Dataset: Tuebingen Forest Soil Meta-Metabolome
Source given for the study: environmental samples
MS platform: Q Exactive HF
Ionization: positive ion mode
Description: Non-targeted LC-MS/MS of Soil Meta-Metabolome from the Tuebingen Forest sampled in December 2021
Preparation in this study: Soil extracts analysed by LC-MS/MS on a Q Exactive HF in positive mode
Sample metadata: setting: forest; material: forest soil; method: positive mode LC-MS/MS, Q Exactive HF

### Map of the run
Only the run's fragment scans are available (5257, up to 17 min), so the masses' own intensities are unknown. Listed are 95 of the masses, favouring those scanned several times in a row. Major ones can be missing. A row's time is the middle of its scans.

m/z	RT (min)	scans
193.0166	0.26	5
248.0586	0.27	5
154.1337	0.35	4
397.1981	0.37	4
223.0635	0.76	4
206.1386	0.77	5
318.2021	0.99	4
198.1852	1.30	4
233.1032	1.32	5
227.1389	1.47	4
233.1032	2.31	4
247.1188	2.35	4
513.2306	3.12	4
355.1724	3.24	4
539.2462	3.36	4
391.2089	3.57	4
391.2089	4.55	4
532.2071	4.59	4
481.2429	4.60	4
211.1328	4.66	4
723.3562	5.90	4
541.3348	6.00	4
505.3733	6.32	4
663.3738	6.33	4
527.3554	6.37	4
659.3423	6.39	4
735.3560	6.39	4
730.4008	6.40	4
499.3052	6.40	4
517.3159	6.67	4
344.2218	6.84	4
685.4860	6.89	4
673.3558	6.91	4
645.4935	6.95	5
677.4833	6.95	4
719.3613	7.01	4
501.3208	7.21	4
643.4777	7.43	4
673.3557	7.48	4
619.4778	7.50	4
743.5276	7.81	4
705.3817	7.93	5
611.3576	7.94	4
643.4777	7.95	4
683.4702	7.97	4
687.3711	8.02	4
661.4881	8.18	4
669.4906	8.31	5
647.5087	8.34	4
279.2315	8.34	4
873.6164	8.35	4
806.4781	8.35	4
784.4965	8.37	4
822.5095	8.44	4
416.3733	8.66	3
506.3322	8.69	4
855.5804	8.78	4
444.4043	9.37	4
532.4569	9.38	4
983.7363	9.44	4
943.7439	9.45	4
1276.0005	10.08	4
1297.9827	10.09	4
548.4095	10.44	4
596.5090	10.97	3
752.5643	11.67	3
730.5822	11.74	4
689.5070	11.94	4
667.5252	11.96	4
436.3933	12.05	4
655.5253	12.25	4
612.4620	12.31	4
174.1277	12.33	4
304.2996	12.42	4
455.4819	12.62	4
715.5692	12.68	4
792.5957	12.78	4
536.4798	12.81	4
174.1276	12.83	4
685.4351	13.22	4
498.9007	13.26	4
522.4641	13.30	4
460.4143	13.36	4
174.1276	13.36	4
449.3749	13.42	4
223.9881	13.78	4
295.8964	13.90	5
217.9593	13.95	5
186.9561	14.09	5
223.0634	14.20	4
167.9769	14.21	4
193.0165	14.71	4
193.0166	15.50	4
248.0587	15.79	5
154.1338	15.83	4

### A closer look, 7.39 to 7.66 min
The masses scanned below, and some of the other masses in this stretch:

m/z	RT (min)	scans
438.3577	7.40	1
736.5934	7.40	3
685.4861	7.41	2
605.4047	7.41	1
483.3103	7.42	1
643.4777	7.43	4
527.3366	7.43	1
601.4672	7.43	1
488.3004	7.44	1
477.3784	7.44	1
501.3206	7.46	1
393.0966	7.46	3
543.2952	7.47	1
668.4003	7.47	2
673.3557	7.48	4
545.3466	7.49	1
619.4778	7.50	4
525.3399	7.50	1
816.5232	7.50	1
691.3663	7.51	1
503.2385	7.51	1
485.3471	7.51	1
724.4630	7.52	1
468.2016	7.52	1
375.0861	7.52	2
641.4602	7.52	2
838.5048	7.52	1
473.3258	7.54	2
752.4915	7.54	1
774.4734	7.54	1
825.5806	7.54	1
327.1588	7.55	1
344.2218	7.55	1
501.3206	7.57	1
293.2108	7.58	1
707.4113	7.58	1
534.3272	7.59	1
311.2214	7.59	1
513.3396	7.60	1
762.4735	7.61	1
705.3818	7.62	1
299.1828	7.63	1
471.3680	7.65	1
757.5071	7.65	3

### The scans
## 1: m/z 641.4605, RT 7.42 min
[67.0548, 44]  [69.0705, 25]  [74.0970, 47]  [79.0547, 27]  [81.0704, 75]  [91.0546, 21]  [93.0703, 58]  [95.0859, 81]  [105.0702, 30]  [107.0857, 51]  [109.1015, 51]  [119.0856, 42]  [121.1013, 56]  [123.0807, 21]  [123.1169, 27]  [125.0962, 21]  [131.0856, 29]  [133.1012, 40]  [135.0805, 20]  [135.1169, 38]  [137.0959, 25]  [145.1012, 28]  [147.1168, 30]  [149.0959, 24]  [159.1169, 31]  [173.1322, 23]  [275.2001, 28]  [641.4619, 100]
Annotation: Small ions: 173.1322 C13H17+, 149.0959 C10H13O+, 137.0959 C9H13O+, 135.0805 C9H11O+, 125.0962 C8H13O+, 123.0807 C8H11O+, 119.0856 C9H11+, 109.1015 C8H13+, 107.0857 C8H11+, 105.0702 C8H9+, 95.0859 C7H11+, 93.0703 C7H9+, 91.0546 C7H7+, 79.0547 C6H7+. Possible markers: 91.0546 (benzyl or tropylium).

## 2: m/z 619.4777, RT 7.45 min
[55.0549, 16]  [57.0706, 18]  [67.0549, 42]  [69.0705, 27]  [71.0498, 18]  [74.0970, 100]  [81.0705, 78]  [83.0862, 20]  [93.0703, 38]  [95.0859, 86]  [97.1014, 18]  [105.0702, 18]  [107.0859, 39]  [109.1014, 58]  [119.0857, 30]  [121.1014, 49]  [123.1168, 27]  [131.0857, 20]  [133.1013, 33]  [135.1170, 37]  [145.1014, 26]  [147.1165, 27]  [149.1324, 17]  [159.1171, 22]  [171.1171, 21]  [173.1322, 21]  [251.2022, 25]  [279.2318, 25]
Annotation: Small ions: 173.1322 C13H17+, 171.1171 C13H15+, 149.1324 C11H17+, 119.0857 C9H11+, 109.1014 C8H13+, 107.0859 C8H11+, 105.0702 C8H9+, 97.1014 C7H13+, 95.0859 C7H11+, 93.0703 C7H9+.

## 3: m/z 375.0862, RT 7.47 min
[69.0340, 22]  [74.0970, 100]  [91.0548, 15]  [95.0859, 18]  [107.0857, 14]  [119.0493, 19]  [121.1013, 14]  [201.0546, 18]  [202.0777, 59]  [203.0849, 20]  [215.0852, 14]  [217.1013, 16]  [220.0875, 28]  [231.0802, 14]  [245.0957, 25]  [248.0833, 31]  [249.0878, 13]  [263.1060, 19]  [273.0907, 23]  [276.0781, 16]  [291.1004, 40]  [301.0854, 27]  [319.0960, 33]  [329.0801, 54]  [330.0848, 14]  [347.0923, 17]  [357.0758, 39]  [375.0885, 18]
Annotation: Ion C22H15O6+, likely [M+H]+ of C22H14O6; structure open. (p = 0.97).
Peak formulas, by exact mass:
- 69.0340 = C4H5O+
- 91.0548 = C7H7+
- 119.0493 = C8H7O+
- 201.0546 = C12H9O3+
- 202.0777 = C16H10+•
- 203.0849 = C16H11+
- 215.0852 = C17H11+
- 220.0875 = C16H12O+•
- 231.0802 = C17H11O+
- 245.0957 = C18H13O+
- 248.0833 = C17H12O2+•
- 273.0907 = C19H13O2+
- 276.0781 = C18H12O3+•
- 301.0854 = C20H13O3+ (loss of C2H2O3)
- 319.0960 = C20H15O4+ (loss of C2O2)
- 347.0923 = C21H15O5+ (loss of CO)
- 357.0758 = C22H13O5+ (loss of H2O)
- 375.0885 = C22H15O6+ (precursor)

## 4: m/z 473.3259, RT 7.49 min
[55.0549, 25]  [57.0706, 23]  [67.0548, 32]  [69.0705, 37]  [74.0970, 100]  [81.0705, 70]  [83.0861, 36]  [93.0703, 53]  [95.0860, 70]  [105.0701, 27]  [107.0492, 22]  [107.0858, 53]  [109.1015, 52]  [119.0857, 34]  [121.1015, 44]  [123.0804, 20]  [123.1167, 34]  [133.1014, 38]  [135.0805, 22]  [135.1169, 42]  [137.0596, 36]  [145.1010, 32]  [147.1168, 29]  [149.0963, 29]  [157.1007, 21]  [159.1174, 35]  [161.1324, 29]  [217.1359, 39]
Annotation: The ion is C29H45O5+. (p = 1.00).
Peak formulas, by exact mass:
- 55.0549 = C4H7+
- 57.0706 = C4H9+
- 67.0548 = C5H7+
- 69.0705 = C5H9+
- 81.0705 = C6H9+
- 83.0861 = C6H11+
- 93.0703 = C7H9+
- 95.0860 = C7H11+
- 105.0701 = C8H9+
- 107.0492 = C7H7O+
- 107.0858 = C8H11+
- 109.1015 = C8H13+
- 119.0857 = C9H11+
- 123.0804 = C8H11O+
- 135.0805 = C9H11O+
- 137.0596 = C8H9O2+
- 149.0963 = C10H13O+
- 157.1007 = C12H13+
- 161.1324 = C12H17+

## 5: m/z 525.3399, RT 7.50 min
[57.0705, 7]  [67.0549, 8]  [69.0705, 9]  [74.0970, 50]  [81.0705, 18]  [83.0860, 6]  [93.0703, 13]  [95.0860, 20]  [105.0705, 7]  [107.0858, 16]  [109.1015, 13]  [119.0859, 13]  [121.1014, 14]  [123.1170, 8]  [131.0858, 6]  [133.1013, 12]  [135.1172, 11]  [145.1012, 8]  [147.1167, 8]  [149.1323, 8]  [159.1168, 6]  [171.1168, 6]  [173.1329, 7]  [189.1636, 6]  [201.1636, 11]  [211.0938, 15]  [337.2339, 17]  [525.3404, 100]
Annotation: Ion C27H50NaO8+, likely [M+Na]+ of C27H50O8; structure open. Another ion of the same compound would help confirm this. (p = 0.86).
Peak formulas, by exact mass:
- 57.0705 = C4H9+
- 67.0549 = C5H7+
- 69.0705 = C5H9+
- 81.0705 = C6H9+
- 83.0860 = C6H11+
- 93.0703 = C7H9+
- 95.0860 = C7H11+
- 105.0705 = C8H9+
- 107.0858 = C8H11+
- 109.1015 = C8H13+
- 119.0859 = C9H11+
- 149.1323 = C11H17+
- 171.1168 = C13H15+
- 173.1329 = C13H17+
- 189.1636 = C14H21+
- 201.1636 = C15H21+
- 211.0938 = C9H16NaO4+
- 525.3404 = C27H50NaO8+ (precursor)

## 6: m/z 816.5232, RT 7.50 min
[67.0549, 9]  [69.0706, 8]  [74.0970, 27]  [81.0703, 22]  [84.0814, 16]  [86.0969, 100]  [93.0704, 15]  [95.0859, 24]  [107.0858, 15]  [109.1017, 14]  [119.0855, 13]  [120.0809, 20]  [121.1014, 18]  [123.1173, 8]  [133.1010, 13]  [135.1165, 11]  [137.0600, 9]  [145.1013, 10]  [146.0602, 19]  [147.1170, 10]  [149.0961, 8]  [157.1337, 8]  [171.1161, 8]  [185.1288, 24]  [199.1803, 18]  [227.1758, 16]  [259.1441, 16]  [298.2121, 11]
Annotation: Small ions: 157.1337 C8H17N2O+, 149.0961 C10H13O+, 137.0600 C8H9O2+, 120.0809 C8H10N+, 119.0855 C9H11+, 109.1017 C8H13+, 107.0858 C8H11+, 95.0859 C7H11+, 93.0704 C7H9+, 86.0969 C5H12N+, 81.0703 C6H9+. Possible markers: 120.0809 (phenylalanine immonium), 86.0969 (leucine or isoleucine immonium).

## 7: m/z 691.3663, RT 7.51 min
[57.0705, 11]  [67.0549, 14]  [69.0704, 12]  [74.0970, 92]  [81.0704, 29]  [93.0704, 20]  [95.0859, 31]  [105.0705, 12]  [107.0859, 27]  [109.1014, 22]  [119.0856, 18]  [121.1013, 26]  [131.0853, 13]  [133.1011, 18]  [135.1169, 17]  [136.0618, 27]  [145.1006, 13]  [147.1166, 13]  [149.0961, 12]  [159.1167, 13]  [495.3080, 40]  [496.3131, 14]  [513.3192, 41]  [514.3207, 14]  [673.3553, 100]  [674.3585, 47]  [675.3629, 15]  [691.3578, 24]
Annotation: Tentative composition C35H56NaO12+. (p = 0.54).
Peak formulas, by exact mass:
- 57.0705 = C4H9+
- 67.0549 = C5H7+
- 69.0704 = C5H9+
- 81.0704 = C6H9+
- 93.0704 = C7H9+
- 95.0859 = C7H11+
- 105.0705 = C8H9+
- 107.0859 = C8H11+
- 109.1014 = C8H13+
- 119.0856 = C9H11+
- 149.0961 = C10H13O+
- 495.3080 = C29H44NaO5+
- 513.3192 = C29H46NaO6+
- 673.3553 = C35H54NaO11+ (loss of H2O)

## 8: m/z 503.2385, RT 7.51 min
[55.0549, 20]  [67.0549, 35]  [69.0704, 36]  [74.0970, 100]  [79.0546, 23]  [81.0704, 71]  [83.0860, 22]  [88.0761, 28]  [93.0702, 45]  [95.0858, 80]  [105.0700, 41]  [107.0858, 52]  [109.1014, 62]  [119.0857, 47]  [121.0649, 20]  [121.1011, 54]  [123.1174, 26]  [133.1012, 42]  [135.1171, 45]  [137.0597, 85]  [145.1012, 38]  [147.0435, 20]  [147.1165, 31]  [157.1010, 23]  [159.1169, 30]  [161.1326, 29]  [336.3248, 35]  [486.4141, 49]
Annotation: Small ions: 161.1326 C12H17+, 157.1010 C12H13+, 121.0649 C8H9O+, 119.0857 C9H11+, 109.1014 C8H13+, 107.0858 C8H11+, 105.0700 C8H9+, 95.0858 C7H11+, 93.0702 C7H9+, 88.0761 C4H10NO+, 83.0860 C6H11+, 81.0704 C6H9+, 79.0546 C6H7+.

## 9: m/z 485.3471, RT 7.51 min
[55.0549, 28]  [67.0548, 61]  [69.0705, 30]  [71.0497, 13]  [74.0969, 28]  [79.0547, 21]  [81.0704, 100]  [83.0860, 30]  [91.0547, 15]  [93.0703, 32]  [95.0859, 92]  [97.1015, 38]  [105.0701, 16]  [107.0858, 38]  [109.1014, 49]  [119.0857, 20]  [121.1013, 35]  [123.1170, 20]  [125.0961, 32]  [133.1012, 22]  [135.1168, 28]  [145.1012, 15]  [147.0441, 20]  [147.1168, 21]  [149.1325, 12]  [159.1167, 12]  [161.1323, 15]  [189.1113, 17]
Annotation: Comes out with scan 5, and the two masses fit one molecule, C27H50O8, as [M+Na]+ there and [M+H-H2O]+ here. Going by this scan only: Small ions: 161.1323 C12H17+, 149.1325 C11H17+, 125.0961 C8H13O+, 119.0857 C9H11+, 109.1014 C8H13+, 107.0858 C8H11+, 105.0701 C8H9+, 97.1015 C7H13+, 95.0859 C7H11+, 93.0703 C7H9+, 91.0547 C7H7+, 83.0860 C6H11+, 81.0704 C6H9+, 79.0547 C6H7+, 74.0969 C4H12N+.

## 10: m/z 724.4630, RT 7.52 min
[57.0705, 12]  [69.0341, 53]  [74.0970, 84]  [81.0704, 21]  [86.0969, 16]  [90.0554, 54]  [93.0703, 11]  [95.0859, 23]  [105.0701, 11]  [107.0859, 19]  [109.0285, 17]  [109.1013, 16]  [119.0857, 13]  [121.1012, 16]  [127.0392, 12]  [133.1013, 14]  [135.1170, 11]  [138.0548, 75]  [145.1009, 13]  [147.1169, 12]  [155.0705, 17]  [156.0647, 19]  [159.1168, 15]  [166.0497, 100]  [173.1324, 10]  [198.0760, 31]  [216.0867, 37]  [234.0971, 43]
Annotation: Ion C39H66NO11+, likely [M+H]+ of C39H65NO11; structure open. (p = 0.81).
Peak formulas, by exact mass:
- 57.0705 = C4H9+
- 69.0341 = C4H5O+
- 74.0970 = C4H12N+
- 81.0704 = C6H9+
- 86.0969 = C5H12N+
- 90.0554 = C3H8NO2+
- 93.0703 = C7H9+
- 95.0859 = C7H11+
- 105.0701 = C8H9+
- 107.0859 = C8H11+
- 109.0285 = C6H5O2+
- 109.1013 = C8H13+
- 119.0857 = C9H11+
- 127.0392 = C6H7O3+
- 138.0548 = C7H8NO2+
- 155.0705 = C8H11O3+
- 166.0497 = C8H8NO3+
- 173.1324 = C13H17+
- 198.0760 = C9H12NO4+
- 216.0867 = C9H14NO5+
- 234.0971 = C9H16NO6+

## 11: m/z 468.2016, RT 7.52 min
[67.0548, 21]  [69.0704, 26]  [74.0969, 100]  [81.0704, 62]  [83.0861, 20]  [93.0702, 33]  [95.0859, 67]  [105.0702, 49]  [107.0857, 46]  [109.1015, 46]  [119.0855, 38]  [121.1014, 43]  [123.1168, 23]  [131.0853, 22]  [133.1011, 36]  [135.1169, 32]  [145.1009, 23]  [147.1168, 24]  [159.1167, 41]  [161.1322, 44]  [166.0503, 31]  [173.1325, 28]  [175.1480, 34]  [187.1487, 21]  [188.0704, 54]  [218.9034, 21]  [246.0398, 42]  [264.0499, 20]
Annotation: Formula only (level 4): C26H29NO7, [M+H]+.
Peak formulas, by exact mass:
- 67.0548 = C5H7+
- 69.0704 = C5H9+
- 74.0969 = C4H12N+
- 81.0704 = C6H9+
- 83.0861 = C6H11+
- 93.0702 = C7H9+
- 95.0859 = C7H11+
- 105.0702 = C8H9+
- 107.0857 = C8H11+
- 109.1015 = C8H13+
- 119.0855 = C9H11+
- 161.1322 = C12H17+
- 166.0503 = C8H8NO3+
- 173.1325 = C13H17+
- 175.1480 = C13H19+
- 187.1487 = C14H19+
- 188.0704 = C11H10NO2+
- 246.0398 = C12H8NO5+
- 264.0499 = C12H10NO6+

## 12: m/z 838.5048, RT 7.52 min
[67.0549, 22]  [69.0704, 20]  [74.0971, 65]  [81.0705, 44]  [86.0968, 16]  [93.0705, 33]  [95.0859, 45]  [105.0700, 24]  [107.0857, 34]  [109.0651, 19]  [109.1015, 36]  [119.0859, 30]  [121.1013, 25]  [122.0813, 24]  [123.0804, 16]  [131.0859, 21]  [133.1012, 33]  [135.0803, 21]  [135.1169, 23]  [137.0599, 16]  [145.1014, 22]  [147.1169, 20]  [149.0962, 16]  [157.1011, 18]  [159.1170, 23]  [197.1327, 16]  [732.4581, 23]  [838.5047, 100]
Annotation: Small ions: 157.1011 C12H13+, 149.0962 C10H13O+, 137.0599 C8H9O2+, 135.0803 C9H11O+, 123.0804 C8H11O+, 122.0813 C4H12NO3+, 119.0859 C9H11+, 109.1015 C8H13+, 109.0651 C7H9O+, 107.0857 C8H11+, 105.0700 C8H9+, 95.0859 C7H11+, 86.0968 C5H12N+, 69.0704 C5H9+. Possible markers: 86.0968 (leucine or isoleucine immonium).

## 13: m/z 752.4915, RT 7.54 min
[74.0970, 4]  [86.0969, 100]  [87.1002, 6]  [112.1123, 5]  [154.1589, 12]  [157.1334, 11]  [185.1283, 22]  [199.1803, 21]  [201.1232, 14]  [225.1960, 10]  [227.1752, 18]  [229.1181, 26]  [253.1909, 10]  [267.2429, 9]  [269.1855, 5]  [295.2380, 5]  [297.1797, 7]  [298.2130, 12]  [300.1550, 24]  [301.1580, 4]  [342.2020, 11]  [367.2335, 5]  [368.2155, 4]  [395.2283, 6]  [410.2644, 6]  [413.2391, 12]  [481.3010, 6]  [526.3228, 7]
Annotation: Ion C37H66N7O9+, likely [M+H]+ of C37H65N7O9; structure open. (p = 0.99).
Peak formulas, by exact mass:
- 74.0970 = C4H12N+
- 86.0969 = C5H12N+
- 112.1123 = C7H14N+
- 154.1589 = C10H20N+
- 157.1334 = C8H17N2O+
- 185.1283 = C9H17N2O2+
- 199.1803 = C11H23N2O+
- 201.1232 = C9H17N2O3+
- 225.1960 = C13H25N2O+
- 227.1752 = C12H23N2O2+
- 229.1181 = C10H17N2O4+
- 253.1909 = C14H25N2O2+
- 267.2429 = C16H31N2O+
- 269.1855 = C14H25N2O3+
- 295.2380 = C17H31N2O2+
- 298.2130 = C15H28N3O3+
- 300.1550 = C13H22N3O5+
- 342.2020 = C16H28N3O5+
- 410.2644 = C21H36N3O5+
- 413.2391 = C19H33N4O6+
- 526.3228 = C25H44N5O7+

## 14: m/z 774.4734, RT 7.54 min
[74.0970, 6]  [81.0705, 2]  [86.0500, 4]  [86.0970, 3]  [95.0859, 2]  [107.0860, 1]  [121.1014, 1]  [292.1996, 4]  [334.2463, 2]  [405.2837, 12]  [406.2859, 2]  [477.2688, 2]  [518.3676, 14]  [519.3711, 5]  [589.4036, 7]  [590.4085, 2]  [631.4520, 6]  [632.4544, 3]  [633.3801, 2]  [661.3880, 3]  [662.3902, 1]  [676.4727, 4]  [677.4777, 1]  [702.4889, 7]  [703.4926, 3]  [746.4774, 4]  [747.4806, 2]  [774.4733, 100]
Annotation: Appears at about the same time as scan 13, and the two masses fit one molecule, C37H65N7O9, as [M+H]+ there and [M+Na]+ here. That would make the ion C37H65N7NaO9+.
Peak formulas, by exact mass:
- 74.0970 = C4H12N+
- 81.0705 = C6H9+
- 86.0970 = C5H12N+
- 95.0859 = C7H11+
- 107.0860 = C8H11+
- 292.1996 = C14H27N3NaO2+
- 334.2463 = C17H33N3NaO2+
- 405.2837 = C20H38N4NaO3+
- 477.2688 = C22H38N4NaO6+
- 676.4727 = C33H63N7NaO6+ (loss of C4H2O3)
- 702.4889 = C35H65N7NaO6+ (loss of C2O3)
- 746.4774 = C36H65N7NaO8+ (loss of CO)
- 774.4733 = C37H65N7NaO9+ (precursor)

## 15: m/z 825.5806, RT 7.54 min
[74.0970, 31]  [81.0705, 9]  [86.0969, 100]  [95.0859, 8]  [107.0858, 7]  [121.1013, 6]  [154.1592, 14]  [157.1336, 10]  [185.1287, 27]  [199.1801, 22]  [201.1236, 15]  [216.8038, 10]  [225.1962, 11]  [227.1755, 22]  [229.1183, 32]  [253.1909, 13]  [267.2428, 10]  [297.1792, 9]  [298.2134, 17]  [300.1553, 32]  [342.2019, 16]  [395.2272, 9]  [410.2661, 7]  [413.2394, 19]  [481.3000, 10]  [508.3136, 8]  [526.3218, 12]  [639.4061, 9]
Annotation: Small ions: 157.1336 C8H17N2O+, 154.1592 C10H20N+, 107.0858 C8H11+, 95.0859 C7H11+, 86.0969 C5H12N+. Possible markers: 86.0969 (leucine or isoleucine immonium).

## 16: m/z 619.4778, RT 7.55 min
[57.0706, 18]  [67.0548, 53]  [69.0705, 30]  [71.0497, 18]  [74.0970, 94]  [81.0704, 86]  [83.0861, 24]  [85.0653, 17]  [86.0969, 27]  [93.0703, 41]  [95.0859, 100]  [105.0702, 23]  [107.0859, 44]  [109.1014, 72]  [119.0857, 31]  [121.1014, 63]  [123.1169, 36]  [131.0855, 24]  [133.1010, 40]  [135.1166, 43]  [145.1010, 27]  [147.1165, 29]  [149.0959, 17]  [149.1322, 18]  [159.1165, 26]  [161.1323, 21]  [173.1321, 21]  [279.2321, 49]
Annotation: Small ions: 173.1321 C13H17+, 161.1323 C12H17+, 149.1322 C11H17+, 149.0959 C10H13O+, 119.0857 C9H11+, 109.1014 C8H13+, 107.0859 C8H11+, 105.0702 C8H9+, 95.0859 C7H11+, 93.0703 C7H9+, 86.0969 C5H12N+, 85.0653 C5H9O+, 83.0861 C6H11+, 81.0704 C6H9+. Possible markers: 86.0969 (leucine or isoleucine immonium).

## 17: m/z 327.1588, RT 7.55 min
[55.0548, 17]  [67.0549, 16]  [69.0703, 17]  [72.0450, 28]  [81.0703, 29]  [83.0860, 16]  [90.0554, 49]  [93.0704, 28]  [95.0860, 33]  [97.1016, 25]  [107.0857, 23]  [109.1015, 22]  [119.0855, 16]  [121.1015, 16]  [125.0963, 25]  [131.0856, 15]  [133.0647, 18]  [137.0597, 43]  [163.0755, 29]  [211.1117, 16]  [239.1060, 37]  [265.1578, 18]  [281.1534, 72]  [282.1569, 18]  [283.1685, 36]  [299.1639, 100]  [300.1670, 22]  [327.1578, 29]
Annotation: The ion is C20H23O4+. (p = 0.99).
Peak formulas, by exact mass:
- 55.0548 = C4H7+
- 67.0549 = C5H7+
- 69.0703 = C5H9+
- 81.0703 = C6H9+
- 83.0860 = C6H11+
- 93.0704 = C7H9+
- 95.0860 = C7H11+
- 97.1016 = C7H13+
- 107.0857 = C8H11+
- 109.1015 = C8H13+
- 119.0855 = C9H11+
- 125.0963 = C8H13O+
- 133.0647 = C9H9O+
- 137.0597 = C8H9O2+
- 163.0755 = C10H11O2+
- 211.1117 = C15H15O+
- 239.1060 = C16H15O2+ (loss of C4H8O2)
- 281.1534 = C19H21O2+ (loss of CH2O2)
- 283.1685 = C19H23O2+ (loss of CO2)
- 299.1639 = C19H23O3+ (loss of CO)
- 327.1578 = C20H23O4+ (precursor)
Ranked candidates for C20H22O4 [M+H]+:
- triptonolide, CC(C)c1ccc2c(c1O)C(=O)CC1C3=C(CCC21C)C(=O)OC3: 0.15
- CC(C)C1=CC23OC2CC2C4=C(CCC2(C)C3=CC1=O)C(=O)OC4: 0.05
- Triptoquinonide, CC(C)C1=CC(=O)C2=C(CCC3C4=C(CCC23C)C(=O)OC4)C1=O: 0.04
- CC(C)C1=CC=C2C3(C)CCC4=C(COC4=O)C3CC3OC23C1=O: 0.03
- other: 0.73

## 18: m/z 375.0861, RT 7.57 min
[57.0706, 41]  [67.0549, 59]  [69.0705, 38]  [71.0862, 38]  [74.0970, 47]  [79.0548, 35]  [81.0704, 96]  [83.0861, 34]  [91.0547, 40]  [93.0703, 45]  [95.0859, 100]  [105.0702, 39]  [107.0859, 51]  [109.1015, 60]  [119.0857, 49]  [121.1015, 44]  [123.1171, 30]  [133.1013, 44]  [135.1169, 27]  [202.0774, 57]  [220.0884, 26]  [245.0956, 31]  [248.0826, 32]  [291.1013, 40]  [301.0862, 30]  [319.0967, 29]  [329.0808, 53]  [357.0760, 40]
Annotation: Tentative composition C22H15O6+.

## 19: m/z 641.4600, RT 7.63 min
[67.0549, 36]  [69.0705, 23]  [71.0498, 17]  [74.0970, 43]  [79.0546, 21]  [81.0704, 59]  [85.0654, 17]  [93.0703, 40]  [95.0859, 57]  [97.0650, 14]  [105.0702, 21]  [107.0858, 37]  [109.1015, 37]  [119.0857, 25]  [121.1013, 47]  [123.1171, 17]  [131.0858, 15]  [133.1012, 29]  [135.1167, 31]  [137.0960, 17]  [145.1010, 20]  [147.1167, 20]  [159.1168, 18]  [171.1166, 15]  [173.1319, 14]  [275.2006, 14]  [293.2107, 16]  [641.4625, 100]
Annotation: Small ions: 171.1166 C13H15+, 137.0960 C9H13O+, 119.0857 C9H11+, 109.1015 C8H13+, 107.0858 C8H11+, 105.0702 C8H9+, 97.0650 C6H9O+, 95.0859 C7H11+, 93.0703 C7H9+, 79.0546 C6H7+.

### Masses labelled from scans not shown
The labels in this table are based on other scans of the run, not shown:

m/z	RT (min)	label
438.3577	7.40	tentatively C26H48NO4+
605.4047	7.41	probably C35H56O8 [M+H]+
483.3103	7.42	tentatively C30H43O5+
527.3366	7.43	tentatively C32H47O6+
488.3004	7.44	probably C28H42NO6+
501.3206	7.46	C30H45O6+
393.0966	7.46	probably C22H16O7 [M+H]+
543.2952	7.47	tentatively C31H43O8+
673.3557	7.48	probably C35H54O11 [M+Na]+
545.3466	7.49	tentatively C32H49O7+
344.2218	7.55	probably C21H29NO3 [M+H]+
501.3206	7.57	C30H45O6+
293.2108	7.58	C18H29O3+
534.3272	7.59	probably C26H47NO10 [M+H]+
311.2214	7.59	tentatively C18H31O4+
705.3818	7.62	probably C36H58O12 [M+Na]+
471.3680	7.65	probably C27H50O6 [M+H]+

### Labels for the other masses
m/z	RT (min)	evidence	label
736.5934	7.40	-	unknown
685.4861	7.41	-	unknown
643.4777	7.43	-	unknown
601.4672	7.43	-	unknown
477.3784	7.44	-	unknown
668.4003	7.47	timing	probably [M+NH4]+ of the molecule that gives 673.3557 (C35H54O11)
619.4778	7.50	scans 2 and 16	unknown
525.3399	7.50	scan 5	probably C27H50O8 [M+Na]+
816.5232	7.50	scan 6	unknown
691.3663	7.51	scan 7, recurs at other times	tentatively C35H56NaO12+ (perhaps background, or a peak's tail)
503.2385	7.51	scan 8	unknown
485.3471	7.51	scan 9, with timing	probably [M+H-H2O]+ of the molecule that gives 525.3399 (C27H50O8)
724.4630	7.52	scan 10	probably C39H65NO11 [M+H]+
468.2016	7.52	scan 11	probably C26H29NO7 [M+H]+
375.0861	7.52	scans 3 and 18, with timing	probably [M+H-H2O]+ of the molecule that gives 393.0966 (C22H16O7)
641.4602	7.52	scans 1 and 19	unknown
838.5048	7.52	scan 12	unknown
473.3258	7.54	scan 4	C29H45O5+
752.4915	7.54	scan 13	probably C37H65N7O9 [M+H]+
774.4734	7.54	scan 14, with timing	probably [M+Na]+ of the molecule that gives 752.4915 (C37H65N7O9)
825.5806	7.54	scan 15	unknown
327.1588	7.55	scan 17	C20H23O4+
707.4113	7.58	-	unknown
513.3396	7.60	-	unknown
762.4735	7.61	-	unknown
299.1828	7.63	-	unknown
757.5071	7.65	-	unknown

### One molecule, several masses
- At 7.46 min, 2 masses probably come from one molecule, C22H16O7: 393.0966 [M+H]+ and 375.0861 [M+H-H2O]+.
- At 7.48 min, 2 masses probably come from one molecule, C35H54O11: 673.3557 [M+Na]+ and 668.4003 [M+NH4]+.
- At 7.50 min, 2 masses probably come from one molecule, C27H50O8: 525.3399 [M+Na]+ and 485.3471 [M+H-H2O]+.
- At 7.54 min, 2 masses probably come from one molecule, C37H65N7O9: 752.4915 [M+H]+ and 774.4734 [M+Na]+.